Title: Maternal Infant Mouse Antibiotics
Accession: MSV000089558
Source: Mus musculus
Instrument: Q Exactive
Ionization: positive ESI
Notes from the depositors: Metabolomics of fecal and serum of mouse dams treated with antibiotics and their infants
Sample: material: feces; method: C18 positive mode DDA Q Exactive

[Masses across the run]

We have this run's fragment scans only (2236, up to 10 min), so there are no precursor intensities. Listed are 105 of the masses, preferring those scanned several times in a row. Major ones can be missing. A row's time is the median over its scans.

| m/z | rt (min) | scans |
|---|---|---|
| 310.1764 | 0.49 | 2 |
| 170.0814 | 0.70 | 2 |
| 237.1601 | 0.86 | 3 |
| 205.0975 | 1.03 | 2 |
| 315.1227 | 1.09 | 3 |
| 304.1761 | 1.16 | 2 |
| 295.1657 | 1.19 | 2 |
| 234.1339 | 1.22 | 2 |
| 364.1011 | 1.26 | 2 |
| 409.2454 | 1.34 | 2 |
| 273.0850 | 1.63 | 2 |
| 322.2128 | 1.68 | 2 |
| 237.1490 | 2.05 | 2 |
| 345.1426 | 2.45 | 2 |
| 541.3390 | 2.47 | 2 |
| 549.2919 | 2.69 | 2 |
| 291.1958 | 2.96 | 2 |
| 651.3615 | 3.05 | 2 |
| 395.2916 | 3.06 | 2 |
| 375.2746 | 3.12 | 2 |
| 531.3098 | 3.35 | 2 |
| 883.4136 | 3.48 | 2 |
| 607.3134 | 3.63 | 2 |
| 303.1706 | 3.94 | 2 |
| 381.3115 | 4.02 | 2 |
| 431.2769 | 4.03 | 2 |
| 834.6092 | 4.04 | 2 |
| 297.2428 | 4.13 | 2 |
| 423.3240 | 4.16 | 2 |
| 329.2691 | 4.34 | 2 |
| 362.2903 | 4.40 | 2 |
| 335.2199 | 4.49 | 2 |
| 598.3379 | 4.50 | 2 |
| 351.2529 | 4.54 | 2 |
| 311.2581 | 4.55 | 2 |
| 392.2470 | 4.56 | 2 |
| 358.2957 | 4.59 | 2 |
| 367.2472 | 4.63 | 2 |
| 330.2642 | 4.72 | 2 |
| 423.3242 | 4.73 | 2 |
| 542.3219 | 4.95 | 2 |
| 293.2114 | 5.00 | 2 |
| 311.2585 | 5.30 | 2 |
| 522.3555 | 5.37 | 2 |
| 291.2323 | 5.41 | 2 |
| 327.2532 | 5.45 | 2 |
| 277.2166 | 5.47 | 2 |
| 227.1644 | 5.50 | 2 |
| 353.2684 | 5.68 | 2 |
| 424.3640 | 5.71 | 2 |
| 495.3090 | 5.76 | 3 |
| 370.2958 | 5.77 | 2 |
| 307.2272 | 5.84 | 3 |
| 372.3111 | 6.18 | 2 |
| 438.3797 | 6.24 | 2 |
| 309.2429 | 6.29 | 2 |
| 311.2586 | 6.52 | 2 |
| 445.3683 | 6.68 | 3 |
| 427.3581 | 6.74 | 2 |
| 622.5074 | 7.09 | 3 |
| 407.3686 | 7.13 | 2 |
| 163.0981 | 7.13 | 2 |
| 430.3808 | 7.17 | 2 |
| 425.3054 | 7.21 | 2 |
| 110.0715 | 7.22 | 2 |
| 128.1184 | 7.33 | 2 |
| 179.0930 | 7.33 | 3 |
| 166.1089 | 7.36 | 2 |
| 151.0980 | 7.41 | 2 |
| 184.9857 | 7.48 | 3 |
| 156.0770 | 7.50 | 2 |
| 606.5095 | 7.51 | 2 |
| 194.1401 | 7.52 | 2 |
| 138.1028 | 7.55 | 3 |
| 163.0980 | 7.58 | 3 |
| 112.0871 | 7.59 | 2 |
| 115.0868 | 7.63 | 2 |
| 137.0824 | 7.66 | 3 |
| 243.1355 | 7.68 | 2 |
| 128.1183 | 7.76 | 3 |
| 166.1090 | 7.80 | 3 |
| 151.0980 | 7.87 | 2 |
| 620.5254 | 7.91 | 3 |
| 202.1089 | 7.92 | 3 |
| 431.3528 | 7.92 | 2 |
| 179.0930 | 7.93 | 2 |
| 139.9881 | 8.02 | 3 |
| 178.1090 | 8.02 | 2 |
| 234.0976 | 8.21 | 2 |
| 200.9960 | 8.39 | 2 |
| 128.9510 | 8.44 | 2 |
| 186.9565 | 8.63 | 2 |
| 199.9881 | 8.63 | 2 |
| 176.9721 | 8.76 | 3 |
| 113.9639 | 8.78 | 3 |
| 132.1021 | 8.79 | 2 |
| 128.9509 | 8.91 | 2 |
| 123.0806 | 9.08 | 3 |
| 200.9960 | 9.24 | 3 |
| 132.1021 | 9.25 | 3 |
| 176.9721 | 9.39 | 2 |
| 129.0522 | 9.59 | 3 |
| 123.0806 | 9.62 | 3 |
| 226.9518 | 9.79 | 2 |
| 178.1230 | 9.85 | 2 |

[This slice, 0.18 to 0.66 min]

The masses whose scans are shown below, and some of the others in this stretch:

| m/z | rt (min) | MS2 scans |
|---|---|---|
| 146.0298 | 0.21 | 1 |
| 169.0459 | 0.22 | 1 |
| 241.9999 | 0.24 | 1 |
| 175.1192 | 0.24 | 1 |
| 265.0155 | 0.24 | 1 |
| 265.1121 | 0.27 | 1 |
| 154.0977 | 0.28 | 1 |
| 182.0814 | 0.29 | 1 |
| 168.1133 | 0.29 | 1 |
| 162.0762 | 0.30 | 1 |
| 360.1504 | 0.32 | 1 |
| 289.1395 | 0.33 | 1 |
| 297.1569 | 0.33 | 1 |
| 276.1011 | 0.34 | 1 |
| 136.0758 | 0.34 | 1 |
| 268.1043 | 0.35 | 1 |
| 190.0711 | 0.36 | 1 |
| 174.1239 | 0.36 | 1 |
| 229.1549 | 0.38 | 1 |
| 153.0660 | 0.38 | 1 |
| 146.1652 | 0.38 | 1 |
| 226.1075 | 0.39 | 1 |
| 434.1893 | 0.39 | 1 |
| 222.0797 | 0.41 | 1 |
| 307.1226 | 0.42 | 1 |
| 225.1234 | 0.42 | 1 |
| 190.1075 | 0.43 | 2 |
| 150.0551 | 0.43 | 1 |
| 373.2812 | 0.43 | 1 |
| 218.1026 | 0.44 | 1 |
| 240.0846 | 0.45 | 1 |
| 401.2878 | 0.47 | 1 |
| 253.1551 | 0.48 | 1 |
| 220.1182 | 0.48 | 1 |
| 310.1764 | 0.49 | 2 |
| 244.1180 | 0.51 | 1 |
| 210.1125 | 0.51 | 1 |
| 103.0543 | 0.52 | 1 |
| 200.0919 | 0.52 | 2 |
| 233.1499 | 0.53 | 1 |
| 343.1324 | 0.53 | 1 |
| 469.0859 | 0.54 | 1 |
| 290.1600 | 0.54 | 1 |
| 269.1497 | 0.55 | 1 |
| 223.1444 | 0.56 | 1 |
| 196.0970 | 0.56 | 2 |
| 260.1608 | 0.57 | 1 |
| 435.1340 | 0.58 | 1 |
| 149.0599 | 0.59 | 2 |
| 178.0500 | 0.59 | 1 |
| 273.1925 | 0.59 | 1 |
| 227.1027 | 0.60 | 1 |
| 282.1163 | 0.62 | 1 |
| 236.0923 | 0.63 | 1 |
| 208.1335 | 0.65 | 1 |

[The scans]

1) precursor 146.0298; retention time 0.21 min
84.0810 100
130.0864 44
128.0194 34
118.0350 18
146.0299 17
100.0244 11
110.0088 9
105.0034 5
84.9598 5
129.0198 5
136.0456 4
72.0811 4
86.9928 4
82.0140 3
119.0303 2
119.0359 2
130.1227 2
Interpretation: Likely magnesium adduct ion: MgC3H8NO4+. (p = 0.67)

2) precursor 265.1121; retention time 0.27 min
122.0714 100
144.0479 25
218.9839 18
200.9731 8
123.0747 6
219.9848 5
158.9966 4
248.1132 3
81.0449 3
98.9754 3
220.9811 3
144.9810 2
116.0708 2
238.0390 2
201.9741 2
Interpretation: The ion is C12H17N4OS+. (p = 1.00) Class: Diazines.

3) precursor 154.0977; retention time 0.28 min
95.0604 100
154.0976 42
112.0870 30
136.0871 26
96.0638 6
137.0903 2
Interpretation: The ion is C7H12N3O+. (p = 1.00)

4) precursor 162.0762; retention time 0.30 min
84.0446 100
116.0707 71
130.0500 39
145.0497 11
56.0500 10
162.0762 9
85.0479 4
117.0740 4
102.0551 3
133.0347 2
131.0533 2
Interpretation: Assigned product ions: 130.0500 C5H8NO3+, 116.0707 C5H10NO2+, 84.0446 C4H6NO+. Glutamic acid gamma methyl ester, C6H11NO4, [M+H]+, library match (level 2). SMILES COC(=O)CCC(N)C(=O)O

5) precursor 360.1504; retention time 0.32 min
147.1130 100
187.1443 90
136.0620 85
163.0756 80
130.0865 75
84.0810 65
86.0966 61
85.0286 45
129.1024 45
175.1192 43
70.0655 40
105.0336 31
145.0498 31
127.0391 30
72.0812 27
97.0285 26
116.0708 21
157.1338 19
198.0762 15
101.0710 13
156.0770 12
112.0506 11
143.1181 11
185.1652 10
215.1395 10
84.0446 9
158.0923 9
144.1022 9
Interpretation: The ion is C12H26NO11+. (p = 0.99)

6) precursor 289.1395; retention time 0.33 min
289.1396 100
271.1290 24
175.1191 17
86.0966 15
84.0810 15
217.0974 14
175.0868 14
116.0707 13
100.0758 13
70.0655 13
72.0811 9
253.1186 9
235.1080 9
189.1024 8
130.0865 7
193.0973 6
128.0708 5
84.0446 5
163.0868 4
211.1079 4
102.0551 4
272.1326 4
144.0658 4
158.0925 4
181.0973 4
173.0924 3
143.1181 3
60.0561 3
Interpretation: Likely formula C12H20N2O6 ([M+H]+, ion C12H21N2O6+). (p = 0.96). Class: Diazines.
Possible structures for C12H20N2O6 [M+H]+ (probability):
  4-[6-(2,3,4-trihydroxybutyl)pyrazin-2-yl]butane-1,2,3-triol, OCC(O)C(O)Cc1cncc(CC(O)C(O)CO)n1 (0.09)
  4-[5-(2,3,4-trihydroxybutyl)pyrazin-2-yl]butane-1,2,3-triol, OCC(O)C(O)Cc1cnc(CC(O)C(O)CO)cn1 (in silico) (0.08)
  1-[5-(3,4-dihydroxybutyl)pyrazin-2-yl]butane-1,2,3,4-tetrol, OCC(O)CCc1cnc(C(O)C(O)C(O)CO)cn1 (0.04)
  not listed (0.79)

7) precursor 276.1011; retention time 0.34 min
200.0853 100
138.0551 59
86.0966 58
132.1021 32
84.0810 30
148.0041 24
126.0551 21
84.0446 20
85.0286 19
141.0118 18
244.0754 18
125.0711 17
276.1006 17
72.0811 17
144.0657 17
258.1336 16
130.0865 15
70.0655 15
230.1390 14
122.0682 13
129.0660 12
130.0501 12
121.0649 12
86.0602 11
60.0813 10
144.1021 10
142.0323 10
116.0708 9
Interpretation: Precursor loses CH4O to 244.0754. By mass alone: 138.0551 C7H8NO2+, 132.1021 C6H14NO2+, 126.0551 C6H8NO2+, 86.0966 C5H12N+, 84.0810 C5H10N+. Possible markers: 86.0966 (leucine or isoleucine immonium), 84.0810 (lysine or pipecolate immonium). Ranked ion formulas (unconfirmed): C10H18N3O4S+, score 0.11. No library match.

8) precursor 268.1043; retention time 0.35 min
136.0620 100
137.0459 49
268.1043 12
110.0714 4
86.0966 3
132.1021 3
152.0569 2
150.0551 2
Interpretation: Assigned product ions: 137.0459 C5H5N4O+, 136.0620 C5H6N5+. Adenosine, Nc1ncnc2c1ncn2C1OC(CO)C(O)C1O; C10H13N5O4, [M+H]+. No standard was run. (p = 0.91). Class: Purine nucleosides.
Possible structures for C10H13N5O4 [M+H]+ (probability):
  Adenosine, Nc1ncnc2c1ncn2C1OC(CO)C(O)C1O (0.91)
  not listed (0.09)

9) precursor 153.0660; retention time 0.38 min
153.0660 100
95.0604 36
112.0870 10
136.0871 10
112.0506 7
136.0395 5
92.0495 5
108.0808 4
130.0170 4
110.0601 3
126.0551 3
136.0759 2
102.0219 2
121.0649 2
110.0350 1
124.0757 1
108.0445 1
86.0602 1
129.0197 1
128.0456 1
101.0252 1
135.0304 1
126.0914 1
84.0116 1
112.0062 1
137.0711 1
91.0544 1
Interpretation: Fragment formulas: 136.0395 C7H6NO2+, 95.0604 C5H7N2+, 92.0495 C6H6N+. Likely formula C7H8N2O2 ([M+H]+, ion C7H9N2O2+). (p = 0.92).
Possible structures for C7H8N2O2 [M+H]+ (probability):
  N1-Methyl-2-pyridone-5-carboxamide, Cn1cc(C(N)=O)ccc1=O (0.35)
  not listed (0.65)

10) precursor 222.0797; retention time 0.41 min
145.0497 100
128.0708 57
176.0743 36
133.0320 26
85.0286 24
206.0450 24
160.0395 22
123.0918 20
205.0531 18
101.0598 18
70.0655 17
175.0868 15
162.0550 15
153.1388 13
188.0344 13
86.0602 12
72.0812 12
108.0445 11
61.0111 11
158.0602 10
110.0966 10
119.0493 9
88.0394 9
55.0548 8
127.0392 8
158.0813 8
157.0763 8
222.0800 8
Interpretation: Likely formula C8H15NO4S ([M+H]+, ion C8H16NO4S+). (p = 0.97) Class: Carboxylic acids and derivatives.

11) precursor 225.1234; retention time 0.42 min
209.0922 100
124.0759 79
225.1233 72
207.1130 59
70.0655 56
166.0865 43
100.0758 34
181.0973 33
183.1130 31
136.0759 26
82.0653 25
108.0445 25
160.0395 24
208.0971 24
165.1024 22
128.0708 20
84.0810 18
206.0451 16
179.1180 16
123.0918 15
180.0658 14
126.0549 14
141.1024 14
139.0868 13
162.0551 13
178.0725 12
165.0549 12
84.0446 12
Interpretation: Fragment formulas: 209.0922 C10H13N2O3+, 207.1130 C11H15N2O2+, 166.0865 C9H12NO2+, 124.0759 C7H10NO+, 100.0758 C5H10NO+, 70.0655 C4H8N+. Likely formula C11H16N2O3 ([M+H]+, ion C11H17N2O3+). (p = 0.83)

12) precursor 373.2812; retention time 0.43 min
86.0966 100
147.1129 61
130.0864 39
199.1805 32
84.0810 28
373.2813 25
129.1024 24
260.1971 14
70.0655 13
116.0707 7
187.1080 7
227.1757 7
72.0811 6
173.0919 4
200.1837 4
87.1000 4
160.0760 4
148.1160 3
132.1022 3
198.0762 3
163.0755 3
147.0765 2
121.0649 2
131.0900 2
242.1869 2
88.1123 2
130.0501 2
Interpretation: Characteristic ions: 86.0966 leucine/isoleucine immonium. C18H36N4O4, seen as [M+H]+. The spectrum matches isoleucylisoleucyllysine, CCC(C)C(N)C(=O)NC(C(=O)NC(CCCCN)C(=O)O)C(C)CC (MSI level 2). Stereochemistry is not determined. Belongs to Organic Polymers > Polypeptides.

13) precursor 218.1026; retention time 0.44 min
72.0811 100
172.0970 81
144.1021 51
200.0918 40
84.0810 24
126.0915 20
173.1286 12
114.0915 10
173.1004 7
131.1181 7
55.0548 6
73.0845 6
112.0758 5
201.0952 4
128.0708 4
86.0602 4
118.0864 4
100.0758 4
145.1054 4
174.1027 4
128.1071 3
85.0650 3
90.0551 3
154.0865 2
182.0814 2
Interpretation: Assigned product ions: 200.0918 C9H14NO4+, 172.0970 C8H14NO3+, 144.1021 C7H14NO2+, 72.0811 C4H10N+. Likely formula C9H15NO5 ([M+H]+, ion C9H16NO5+). (p = 0.99). Class: Carboxylic acids and derivatives.
Possible structures for C9H15NO5 [M+H]+ (probability):
  2-(3-carboxypropanoylamino)-3-methylbutanoic acid, CC(C)C(NC(=O)CCC(=O)O)C(=O)O (0.19)
  2-(2-carboxypropanoylamino)-3-methylbutanoic acid, CC(C(=O)O)C(=O)NC(C(=O)O)C(C)C (0.07)
  not listed (0.74)

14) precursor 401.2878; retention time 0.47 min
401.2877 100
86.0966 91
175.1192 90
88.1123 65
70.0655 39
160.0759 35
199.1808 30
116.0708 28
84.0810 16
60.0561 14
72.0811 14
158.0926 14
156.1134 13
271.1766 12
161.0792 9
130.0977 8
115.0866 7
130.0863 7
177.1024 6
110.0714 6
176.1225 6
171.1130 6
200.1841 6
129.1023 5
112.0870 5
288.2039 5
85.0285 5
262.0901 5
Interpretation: [M+H]+ of C18H36N6O4. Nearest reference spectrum leucylisoleucylarginine, CCC(C)C(NC(=O)C(N)CC(C)C)C(=O)NC(CCCN=C(N)N)C(=O)O; the fit is partial, so an isomer is as likely. Alternative with the same formula: leucylleucylarginine (CC(C)CC(N)C(=O)NC(CC(C)C)C(=O)NC(CCCN=C(N)N)C(=O)O). Class: Organic Polymers / Polypeptides.

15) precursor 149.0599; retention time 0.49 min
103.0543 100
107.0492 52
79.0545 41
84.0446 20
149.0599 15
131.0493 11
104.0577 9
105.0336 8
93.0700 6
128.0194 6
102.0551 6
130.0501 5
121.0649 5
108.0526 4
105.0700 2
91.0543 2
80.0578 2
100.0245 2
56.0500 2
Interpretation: The ion is C9H9O2+. (p = 1.00)

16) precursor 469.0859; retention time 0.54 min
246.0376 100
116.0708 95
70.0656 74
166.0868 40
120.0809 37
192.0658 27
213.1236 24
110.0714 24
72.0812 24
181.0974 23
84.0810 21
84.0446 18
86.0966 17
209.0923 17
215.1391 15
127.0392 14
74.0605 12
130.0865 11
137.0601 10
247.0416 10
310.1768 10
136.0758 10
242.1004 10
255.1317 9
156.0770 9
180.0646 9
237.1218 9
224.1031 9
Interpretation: By mass alone: 166.0868 C9H12NO2+, 120.0809 C8H10N+, 116.0708 C5H10NO2+, 110.0714 C5H8N3+, 70.0656 C4H8N+. Possible markers: 120.0809 (phenylalanine immonium), 110.0714 (histidine immonium), 70.0656 (proline immonium). Ranked ion formulas (unconfirmed): C20H18N2NaO10+, score 0.34; C16H22ClN2O12+, score 0.27. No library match.

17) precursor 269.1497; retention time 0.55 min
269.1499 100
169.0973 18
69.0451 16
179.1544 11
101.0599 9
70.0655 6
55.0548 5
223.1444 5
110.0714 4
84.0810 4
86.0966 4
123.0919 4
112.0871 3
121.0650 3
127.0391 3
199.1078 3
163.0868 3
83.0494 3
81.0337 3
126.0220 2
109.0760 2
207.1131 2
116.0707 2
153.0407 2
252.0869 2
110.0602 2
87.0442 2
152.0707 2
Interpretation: Likely formula C13H20N2O4 ([M+H]+, ion C13H21N2O4+). (p = 0.82).
Possible structures for C13H20N2O4 [M+H]+ (probability):
  CC(C)C(C(=O)O)n1cc[n+](C(C(=O)[O-])C(C)C)c1 (0.18)
  not listed (0.82)

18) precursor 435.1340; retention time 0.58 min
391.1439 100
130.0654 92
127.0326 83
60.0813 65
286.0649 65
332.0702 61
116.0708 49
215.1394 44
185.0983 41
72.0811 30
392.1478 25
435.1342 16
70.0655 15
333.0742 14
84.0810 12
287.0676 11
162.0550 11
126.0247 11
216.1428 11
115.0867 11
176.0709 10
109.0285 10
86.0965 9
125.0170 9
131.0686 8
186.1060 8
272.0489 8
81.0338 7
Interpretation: Precursor loses CO2 to 391.1439. By mass alone: 130.0654 C9H8N+, 116.0708 C5H10NO2+, 72.0811 C4H10N+, 70.0655 C4H8N+, 60.0813 C3H10N+. Possible markers: 130.0654 (indole methylene), 70.0655 (proline immonium). Ranked ion formulas (unconfirmed): C19H23N4O6S+, score 0.68. If right, neutral C19H22N4O6S, [M+H]+. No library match.

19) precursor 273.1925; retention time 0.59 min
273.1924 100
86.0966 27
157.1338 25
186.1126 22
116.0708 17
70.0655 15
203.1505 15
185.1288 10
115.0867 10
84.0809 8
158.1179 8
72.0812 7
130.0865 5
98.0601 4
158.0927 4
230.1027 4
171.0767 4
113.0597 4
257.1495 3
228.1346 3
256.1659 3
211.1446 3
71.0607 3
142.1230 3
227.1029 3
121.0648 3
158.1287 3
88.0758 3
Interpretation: Likely formula C12H24N4O3 ([M+H]+, ion C12H25N4O3+). (p = 0.74). Class: Carboxylic acids and derivatives.
Possible structures for C12H24N4O3 [M+H]+ (probability):
  CCCC(=O)NC(CCCNC(=N)N(C)C)C(=O)O (in silico) (0.06)
  CCCC(=O)NC(CCCNC(=NC)NC)C(=O)O (0.05)
  not listed (0.89)

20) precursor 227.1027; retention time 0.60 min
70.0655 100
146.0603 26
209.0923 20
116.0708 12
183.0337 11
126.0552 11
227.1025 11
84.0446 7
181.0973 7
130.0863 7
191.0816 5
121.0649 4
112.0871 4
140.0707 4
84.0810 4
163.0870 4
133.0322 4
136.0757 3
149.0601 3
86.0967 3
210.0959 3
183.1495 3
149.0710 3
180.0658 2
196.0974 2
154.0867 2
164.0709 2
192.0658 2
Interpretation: Likely formula C10H14N2O4 ([M+H]+, ion C10H15N2O4+). (p = 0.85). Class: Carboxylic acids and derivatives.
Possible structures for C10H14N2O4 [M+H]+ (probability):
  PyroGlu-Pro, O=C1CCC(C(=O)N2CCCC2C(=O)O)N1 (0.07)
  Cyclo(Pro-Glu), O=C(O)CCC1NC(=O)C2CCCN2C1=O (0.04)
  not listed (0.89)

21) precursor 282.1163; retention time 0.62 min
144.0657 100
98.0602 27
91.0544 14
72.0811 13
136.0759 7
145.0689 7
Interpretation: Best formula C14H19NO3S as [M+H]+; not identified further.

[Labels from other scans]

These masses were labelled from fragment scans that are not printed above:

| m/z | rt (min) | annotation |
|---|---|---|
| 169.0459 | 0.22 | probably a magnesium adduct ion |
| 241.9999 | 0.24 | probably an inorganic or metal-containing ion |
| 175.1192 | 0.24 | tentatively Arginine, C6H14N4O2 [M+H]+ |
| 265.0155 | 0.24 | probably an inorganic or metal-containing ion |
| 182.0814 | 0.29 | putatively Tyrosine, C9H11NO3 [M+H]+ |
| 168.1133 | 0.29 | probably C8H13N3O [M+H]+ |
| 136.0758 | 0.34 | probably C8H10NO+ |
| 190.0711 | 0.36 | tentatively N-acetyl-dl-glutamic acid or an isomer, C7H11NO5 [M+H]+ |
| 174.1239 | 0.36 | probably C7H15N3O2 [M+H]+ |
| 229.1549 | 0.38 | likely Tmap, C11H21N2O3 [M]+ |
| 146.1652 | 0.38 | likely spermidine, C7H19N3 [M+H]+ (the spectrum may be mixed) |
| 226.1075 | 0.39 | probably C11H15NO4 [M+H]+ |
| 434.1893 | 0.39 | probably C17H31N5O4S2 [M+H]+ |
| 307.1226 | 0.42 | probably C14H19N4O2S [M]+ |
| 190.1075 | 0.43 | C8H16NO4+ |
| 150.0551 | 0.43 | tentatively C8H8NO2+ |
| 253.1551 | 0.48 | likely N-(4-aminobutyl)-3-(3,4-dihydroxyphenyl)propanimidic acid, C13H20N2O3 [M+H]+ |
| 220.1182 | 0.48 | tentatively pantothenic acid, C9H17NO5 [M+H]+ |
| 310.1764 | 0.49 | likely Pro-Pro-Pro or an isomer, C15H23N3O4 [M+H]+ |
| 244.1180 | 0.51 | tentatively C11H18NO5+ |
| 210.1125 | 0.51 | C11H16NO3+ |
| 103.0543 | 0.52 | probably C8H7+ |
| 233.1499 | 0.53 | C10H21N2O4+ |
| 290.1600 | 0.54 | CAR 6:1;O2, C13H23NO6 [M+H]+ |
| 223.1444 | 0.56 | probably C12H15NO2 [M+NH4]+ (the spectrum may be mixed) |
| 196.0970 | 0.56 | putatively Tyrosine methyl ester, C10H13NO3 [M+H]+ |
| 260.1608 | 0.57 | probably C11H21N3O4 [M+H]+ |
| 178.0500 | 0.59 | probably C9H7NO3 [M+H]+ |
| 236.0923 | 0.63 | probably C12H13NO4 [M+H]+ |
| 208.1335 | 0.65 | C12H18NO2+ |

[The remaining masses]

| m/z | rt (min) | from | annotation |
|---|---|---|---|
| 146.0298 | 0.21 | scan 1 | probably a magnesium adduct ion |
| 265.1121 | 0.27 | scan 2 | C12H17N4OS+ |
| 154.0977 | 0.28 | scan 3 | C7H12N3O+ |
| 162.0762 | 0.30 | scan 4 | putatively Glutamic acid gamma methyl ester, C6H11NO4 [M+H]+ |
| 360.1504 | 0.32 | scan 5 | C12H26NO11+ |
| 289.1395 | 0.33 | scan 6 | probably C12H20N2O6 [M+H]+ |
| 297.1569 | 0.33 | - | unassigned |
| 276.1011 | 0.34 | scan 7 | unassigned |
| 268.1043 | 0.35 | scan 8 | Adenosine, C10H13N5O4 [M+H]+ |
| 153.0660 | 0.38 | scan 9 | probably C7H8N2O2 [M+H]+ |
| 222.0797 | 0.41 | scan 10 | probably C8H15NO4S [M+H]+ |
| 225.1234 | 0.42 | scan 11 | probably C11H16N2O3 [M+H]+ |
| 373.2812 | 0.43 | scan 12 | putatively isoleucylisoleucyllysine or an isomer, C18H36N4O4 [M+H]+ |
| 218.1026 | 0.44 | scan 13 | probably C9H15NO5 [M+H]+ |
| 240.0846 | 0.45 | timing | probably [M+Na]+ of the molecule that gives 218.1026 (C9H15NO5) |
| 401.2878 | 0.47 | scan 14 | tentatively leucylisoleucylarginine or an isomer, C18H36N6O4 [M+H]+ |
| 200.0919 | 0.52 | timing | probably [M+H-H2O]+ of the molecule that gives 218.1026 (C9H15NO5) |
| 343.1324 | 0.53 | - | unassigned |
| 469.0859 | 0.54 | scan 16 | unassigned |
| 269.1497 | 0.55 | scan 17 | probably C13H20N2O4 [M+H]+ |
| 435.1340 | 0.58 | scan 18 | unassigned |
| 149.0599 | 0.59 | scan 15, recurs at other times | C9H9O2+ (perhaps background, or a peak's tail) |
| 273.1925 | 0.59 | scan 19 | probably C12H24N4O3 [M+H]+ |
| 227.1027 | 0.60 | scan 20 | probably C10H14N2O4 [M+H]+ |
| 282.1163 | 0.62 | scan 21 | probably C14H19NO3S [M+H]+ |

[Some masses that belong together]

- At 0.44 min, 3 masses probably come from one molecule, C9H15NO5: 218.1026 [M+H]+, 240.0846 [M+Na]+ and 200.0919 [M+H-H2O]+.